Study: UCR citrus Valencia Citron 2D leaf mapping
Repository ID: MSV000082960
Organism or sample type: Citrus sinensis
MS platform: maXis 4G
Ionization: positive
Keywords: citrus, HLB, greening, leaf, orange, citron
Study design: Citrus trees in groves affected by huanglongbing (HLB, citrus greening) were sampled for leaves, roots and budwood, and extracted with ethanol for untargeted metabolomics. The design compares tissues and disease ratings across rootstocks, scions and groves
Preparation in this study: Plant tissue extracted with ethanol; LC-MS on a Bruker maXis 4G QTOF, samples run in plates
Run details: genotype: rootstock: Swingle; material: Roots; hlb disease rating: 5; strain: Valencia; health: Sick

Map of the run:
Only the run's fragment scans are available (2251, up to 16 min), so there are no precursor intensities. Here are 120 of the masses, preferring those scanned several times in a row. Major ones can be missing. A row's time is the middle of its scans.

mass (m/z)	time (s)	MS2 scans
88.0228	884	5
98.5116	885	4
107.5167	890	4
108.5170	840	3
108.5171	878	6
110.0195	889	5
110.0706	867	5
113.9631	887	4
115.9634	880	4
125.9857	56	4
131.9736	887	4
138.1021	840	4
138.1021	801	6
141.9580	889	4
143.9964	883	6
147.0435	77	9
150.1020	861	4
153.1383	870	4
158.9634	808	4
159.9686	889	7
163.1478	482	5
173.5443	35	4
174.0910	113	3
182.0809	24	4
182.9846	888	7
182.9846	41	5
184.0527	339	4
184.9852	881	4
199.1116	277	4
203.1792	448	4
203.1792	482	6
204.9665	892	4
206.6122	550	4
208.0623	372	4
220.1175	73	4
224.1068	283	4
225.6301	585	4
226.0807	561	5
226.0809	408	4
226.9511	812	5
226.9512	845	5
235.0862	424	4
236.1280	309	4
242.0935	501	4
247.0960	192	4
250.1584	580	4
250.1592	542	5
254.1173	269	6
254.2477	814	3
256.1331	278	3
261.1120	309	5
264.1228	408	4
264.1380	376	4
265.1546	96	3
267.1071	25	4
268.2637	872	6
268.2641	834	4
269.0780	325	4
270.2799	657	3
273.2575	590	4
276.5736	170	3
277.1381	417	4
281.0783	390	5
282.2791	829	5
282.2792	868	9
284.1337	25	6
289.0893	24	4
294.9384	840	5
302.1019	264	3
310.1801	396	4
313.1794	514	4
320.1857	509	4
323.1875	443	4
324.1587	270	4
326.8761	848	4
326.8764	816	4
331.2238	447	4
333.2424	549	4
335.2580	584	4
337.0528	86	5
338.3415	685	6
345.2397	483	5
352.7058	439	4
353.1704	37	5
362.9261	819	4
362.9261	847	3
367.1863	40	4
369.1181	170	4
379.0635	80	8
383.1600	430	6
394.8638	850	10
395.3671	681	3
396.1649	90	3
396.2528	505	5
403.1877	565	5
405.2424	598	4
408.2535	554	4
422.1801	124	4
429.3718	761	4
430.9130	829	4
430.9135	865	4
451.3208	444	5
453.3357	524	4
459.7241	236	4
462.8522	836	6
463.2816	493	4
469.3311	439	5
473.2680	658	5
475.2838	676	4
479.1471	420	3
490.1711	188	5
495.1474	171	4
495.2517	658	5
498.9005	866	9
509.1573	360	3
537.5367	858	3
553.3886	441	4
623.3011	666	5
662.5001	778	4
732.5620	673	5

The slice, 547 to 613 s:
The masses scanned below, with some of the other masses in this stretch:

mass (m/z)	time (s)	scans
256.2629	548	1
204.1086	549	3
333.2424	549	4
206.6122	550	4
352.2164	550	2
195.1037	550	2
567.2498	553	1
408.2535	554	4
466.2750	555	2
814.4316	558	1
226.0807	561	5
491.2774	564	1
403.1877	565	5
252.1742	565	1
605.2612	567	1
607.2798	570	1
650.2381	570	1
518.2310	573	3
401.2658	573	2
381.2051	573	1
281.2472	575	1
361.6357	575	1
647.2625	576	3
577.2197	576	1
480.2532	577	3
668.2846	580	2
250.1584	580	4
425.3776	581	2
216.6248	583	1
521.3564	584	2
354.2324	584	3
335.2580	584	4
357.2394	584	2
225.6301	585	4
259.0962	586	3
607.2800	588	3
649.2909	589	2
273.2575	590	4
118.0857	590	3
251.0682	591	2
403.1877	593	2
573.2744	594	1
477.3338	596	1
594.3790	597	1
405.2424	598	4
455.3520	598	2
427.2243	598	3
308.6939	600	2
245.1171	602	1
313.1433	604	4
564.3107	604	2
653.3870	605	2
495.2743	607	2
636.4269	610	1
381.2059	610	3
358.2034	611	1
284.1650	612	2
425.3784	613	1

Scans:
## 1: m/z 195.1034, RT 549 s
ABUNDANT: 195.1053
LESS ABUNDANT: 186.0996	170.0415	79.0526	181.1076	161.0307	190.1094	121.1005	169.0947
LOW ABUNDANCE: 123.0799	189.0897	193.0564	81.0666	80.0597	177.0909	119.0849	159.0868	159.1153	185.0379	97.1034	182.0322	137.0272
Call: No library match. No confident formula. Neutral losses: H2O to 177.0909.

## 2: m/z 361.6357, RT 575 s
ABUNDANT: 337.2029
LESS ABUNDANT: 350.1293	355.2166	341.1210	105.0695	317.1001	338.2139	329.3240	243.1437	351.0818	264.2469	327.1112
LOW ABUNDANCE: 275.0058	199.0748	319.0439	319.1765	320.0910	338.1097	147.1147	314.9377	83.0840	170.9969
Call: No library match. No confident formula. Fragments with one fitting formula: 105.0695 C8H9+, 83.0840 C6H11+.

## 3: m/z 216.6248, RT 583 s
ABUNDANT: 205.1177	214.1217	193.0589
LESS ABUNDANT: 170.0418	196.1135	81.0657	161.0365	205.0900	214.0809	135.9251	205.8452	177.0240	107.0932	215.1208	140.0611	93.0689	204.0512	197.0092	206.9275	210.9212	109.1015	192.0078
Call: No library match. No confident formula.

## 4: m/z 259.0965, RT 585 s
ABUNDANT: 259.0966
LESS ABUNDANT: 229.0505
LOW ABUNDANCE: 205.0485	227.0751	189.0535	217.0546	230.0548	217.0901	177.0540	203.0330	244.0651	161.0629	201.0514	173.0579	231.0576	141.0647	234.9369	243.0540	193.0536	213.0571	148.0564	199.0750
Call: Ion formula C15H15O4+; adduct and structure open. A better scan would help confirm this.
Chance of each structure for C15H14O4 [M+H]+:
- Xanthoxyletin, COc1c2c(cc3oc(=O)ccc13)OC(C)(C)C=C2 (0.10)
- 5-Methoxyseselin, COc1cc2c(c3oc(=O)ccc13)C=CC(C)(C)O2 (0.09)
- 4-methoxy-8,8-dimethylpyrano[2,3-f]chromen-2-one, COc1cc(=O)oc2c3c(ccc12)OC(C)(C)C=C3 (0.05)
- Alloxanthoxyletin, COc1cc2oc(=O)ccc2c2c1C=CC(C)(C)O2 (0.04)
- Luvangetin, COc1c2c(cc3ccc(=O)oc13)C=CC(C)(C)O2 (0.04)
- something else (0.68)

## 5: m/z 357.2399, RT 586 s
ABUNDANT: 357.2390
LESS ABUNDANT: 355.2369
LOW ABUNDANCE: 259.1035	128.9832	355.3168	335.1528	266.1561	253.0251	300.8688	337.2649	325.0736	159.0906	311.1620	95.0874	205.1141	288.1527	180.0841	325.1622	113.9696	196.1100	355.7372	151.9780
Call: Ion formula probably C21H34NaO3+. This ion alone may not settle the call.

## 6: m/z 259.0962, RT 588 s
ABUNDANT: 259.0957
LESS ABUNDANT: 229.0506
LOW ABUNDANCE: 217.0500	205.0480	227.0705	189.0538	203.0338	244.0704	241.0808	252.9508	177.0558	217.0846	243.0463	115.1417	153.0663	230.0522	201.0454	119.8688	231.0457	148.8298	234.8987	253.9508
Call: C15H15O4+; most likely C15H14O4 as [M+H]+. No structure assigned.
Chance of each structure for C15H14O4 [M+H]+:
- Xanthoxyletin, COc1c2c(cc3oc(=O)ccc13)OC(C)(C)C=C2 (0.24)
- 5-Methoxyseselin, COc1cc2c(c3oc(=O)ccc13)C=CC(C)(C)O2 (0.07)
- something else (0.69)

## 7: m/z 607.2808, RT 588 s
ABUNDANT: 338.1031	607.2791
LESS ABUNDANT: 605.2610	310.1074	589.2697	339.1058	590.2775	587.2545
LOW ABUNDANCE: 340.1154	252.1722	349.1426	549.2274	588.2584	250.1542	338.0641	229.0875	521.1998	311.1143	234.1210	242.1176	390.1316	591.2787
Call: Ion formula probably C37H39N2O6+.

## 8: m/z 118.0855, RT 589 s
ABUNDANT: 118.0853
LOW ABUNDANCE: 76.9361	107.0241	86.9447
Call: Ion formula C5H12NO2+; adduct and structure open. A better scan would help confirm this.

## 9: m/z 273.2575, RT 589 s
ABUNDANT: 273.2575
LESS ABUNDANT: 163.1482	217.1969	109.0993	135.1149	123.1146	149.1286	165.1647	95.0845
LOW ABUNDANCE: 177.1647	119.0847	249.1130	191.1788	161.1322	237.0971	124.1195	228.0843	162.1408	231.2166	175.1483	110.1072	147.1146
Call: Ion formula C20H33+; adduct and structure open.

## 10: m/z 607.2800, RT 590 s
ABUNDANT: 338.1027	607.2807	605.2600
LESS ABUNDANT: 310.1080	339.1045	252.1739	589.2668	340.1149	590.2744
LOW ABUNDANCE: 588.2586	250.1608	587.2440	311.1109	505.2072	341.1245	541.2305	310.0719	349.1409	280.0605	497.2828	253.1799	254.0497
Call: Assigned ions: 338.1027 C19H16NO5+, 252.1739 C18H22N+. Ion formula probably C37H39N2O6+.

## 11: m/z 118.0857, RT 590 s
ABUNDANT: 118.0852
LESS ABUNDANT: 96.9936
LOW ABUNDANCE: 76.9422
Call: Ion formula C5H12NO2+; adduct and structure open. A better scan would help confirm this.

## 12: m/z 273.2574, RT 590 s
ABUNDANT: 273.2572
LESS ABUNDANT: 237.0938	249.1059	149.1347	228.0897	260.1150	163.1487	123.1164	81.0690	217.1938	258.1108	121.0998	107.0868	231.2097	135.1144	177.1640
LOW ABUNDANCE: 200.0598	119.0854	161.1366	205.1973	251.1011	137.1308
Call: Ion formula C20H33+; adduct and structure open.

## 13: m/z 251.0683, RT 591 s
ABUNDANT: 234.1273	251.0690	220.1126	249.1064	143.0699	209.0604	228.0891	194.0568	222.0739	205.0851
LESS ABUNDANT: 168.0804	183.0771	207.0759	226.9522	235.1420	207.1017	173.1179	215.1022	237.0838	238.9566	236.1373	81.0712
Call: Ion formula C14H12NaO3+; adduct and structure open. This ion alone may not settle the call.

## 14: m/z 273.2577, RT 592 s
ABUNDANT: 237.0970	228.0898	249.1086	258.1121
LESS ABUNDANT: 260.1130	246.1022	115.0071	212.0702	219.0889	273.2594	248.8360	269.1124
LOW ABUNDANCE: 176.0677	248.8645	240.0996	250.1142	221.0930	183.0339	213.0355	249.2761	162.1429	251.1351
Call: Ion formula C20H33+; adduct and structure open. A better scan would help confirm this. Much of the strong signal is not assigned to this ion.

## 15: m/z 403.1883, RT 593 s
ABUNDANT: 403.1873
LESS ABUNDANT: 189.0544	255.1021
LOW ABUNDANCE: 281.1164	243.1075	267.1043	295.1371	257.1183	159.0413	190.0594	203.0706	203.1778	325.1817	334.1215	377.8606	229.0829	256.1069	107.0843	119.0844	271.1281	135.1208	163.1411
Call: [M+Na]+ of C24H28O4; a weak lead is Clausarin, C=CC(C)(C)c1cc2c(O)c3c(c(C(C)(C)C=C)c2oc1=O)OC(C)(C)C=C3 or something close to it. This ion alone may not settle the call.

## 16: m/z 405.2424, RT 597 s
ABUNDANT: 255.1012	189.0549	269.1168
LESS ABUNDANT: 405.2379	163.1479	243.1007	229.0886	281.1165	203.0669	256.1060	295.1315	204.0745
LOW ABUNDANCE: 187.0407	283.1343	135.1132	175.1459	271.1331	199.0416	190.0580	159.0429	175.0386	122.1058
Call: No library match. Tentative formulas, best first: C19H37N2O5S+, score 0.18. Fragments with one fitting formula: 163.1479 C12H19+.

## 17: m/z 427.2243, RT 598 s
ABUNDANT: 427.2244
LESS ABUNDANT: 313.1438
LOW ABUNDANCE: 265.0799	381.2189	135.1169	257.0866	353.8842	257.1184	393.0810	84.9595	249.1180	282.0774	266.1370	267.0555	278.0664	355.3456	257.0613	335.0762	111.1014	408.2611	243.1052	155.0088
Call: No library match. No confident formula. Neutral losses: CH2O2 to 381.2189. Fragments with one fitting formula: 135.1169 C10H15+.

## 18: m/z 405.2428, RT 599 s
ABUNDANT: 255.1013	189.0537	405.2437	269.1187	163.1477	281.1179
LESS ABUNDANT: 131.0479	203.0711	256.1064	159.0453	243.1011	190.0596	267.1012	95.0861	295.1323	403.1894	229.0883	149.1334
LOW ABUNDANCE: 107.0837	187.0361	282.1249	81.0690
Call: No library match. No confident formula. Fragments with one fitting formula: 163.1477 C12H19+, 95.0861 C7H11+.

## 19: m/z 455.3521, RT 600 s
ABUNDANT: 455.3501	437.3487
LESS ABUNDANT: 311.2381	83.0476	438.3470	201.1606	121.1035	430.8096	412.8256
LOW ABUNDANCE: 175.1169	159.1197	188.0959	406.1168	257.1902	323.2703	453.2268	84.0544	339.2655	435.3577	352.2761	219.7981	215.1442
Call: Ion formula probably C30H47O3+.

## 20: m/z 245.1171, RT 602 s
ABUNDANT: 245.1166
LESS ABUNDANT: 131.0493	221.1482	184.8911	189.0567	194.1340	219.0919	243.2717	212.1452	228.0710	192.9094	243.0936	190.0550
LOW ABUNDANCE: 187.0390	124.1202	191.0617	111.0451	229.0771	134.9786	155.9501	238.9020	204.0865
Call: [M+H]+ of C15H16O3; a weak lead is Osthole, COc1ccc2ccc(=O)oc2c1CC=C(C)C or something close to it. Much of the strong signal is not assigned to this ion.

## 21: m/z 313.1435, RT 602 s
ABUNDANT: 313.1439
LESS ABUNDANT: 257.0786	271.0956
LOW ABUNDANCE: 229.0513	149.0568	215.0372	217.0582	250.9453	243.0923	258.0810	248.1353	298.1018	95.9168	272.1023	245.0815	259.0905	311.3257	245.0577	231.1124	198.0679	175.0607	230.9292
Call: C19H21O4+; most likely C19H20O4 as [M+H]+. No structure assigned.

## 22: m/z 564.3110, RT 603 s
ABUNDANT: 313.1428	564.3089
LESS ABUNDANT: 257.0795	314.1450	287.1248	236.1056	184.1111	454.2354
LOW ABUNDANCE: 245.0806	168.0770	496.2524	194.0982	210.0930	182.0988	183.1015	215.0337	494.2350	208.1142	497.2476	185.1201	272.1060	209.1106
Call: Assigned ions: 313.1428 C19H21O4+, 257.0795 C15H13O4+. Ion formula probably C37H42NO4+.

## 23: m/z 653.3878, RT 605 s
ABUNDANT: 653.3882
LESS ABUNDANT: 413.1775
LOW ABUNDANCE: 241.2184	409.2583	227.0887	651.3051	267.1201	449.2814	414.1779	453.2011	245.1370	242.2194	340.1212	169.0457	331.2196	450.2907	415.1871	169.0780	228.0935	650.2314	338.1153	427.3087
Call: C33H58NaO11+; most likely C33H58O11 as [M+Na]+. No structure assigned.

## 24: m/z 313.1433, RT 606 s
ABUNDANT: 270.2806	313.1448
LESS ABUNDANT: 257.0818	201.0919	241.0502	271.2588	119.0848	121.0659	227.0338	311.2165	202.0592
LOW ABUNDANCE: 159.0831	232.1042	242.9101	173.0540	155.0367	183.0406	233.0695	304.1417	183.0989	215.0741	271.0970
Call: Ion formula probably C19H21O4+.

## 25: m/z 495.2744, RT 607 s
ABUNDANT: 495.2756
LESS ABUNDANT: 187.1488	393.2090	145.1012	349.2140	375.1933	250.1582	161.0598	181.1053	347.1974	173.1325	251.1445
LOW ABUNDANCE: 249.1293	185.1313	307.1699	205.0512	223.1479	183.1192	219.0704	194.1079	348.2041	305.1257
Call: Assigned product ions: 375.1933 C25H27O3+, 349.2140 C24H29O2+, 187.1488 C14H19+, 145.1012 C11H13+. Ion formula probably C30H39O6+.

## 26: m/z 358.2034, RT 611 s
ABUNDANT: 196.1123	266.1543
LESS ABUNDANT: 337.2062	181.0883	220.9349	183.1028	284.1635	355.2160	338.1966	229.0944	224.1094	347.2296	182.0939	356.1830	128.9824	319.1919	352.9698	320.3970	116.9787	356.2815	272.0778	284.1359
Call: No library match. No confident formula. Neutral losses: HF to 338.1966.

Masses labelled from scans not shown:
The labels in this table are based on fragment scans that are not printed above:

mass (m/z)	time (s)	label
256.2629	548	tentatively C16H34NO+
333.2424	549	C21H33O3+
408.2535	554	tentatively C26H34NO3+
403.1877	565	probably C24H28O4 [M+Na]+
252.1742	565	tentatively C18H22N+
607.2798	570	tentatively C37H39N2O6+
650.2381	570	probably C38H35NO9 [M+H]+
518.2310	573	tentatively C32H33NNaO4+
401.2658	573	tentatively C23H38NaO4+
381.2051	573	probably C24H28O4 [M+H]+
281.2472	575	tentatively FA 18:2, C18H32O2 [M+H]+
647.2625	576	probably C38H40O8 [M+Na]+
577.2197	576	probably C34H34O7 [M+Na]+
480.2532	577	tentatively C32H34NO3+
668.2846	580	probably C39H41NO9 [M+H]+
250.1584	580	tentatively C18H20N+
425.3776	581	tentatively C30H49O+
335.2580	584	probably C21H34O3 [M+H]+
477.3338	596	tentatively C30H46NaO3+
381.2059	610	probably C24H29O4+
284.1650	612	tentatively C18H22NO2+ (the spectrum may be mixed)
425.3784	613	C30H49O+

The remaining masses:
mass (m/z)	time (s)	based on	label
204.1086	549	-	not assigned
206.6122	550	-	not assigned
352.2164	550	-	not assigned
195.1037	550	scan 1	not assigned
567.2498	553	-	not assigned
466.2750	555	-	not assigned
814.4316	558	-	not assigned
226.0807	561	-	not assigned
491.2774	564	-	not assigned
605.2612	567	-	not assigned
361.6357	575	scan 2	not assigned
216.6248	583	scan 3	not assigned
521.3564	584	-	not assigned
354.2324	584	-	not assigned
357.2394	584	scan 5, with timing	probably [M+Na]+ of the molecule that gives 335.2580 (C21H34O3)
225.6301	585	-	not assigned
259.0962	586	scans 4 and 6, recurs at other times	probably C15H14O4 [M+H]+ (perhaps background, or a peak's tail)
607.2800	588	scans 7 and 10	tentatively C37H39N2O6+
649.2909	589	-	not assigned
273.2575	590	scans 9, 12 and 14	probably C20H33+
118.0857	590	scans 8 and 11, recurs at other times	probably C5H12NO2+ (perhaps background, or a peak's tail)
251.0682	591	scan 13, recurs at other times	probably C14H12NaO3+ (perhaps background, or a peak's tail)
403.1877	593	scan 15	tentatively Clausarin or an isomer, C24H28O4 [M+Na]+
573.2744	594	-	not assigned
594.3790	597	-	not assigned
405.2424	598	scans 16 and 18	not assigned
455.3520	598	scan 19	tentatively C30H47O3+
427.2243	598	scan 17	not assigned
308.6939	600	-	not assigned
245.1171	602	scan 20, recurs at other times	tentatively Osthole or an isomer, C15H16O3 [M+H]+ (the spectrum may be mixed) (perhaps background, or a peak's tail)
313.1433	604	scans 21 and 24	probably C19H20O4 [M+H]+
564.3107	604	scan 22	tentatively C37H42NO4+
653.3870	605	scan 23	probably C33H58O11 [M+Na]+
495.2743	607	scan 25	tentatively C30H39O6+
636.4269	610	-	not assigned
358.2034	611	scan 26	not assigned

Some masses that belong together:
- At 584 s, 2 masses probably come from one molecule, C21H34O3: 335.2580 [M+H]+ and 357.2394 [M+Na]+.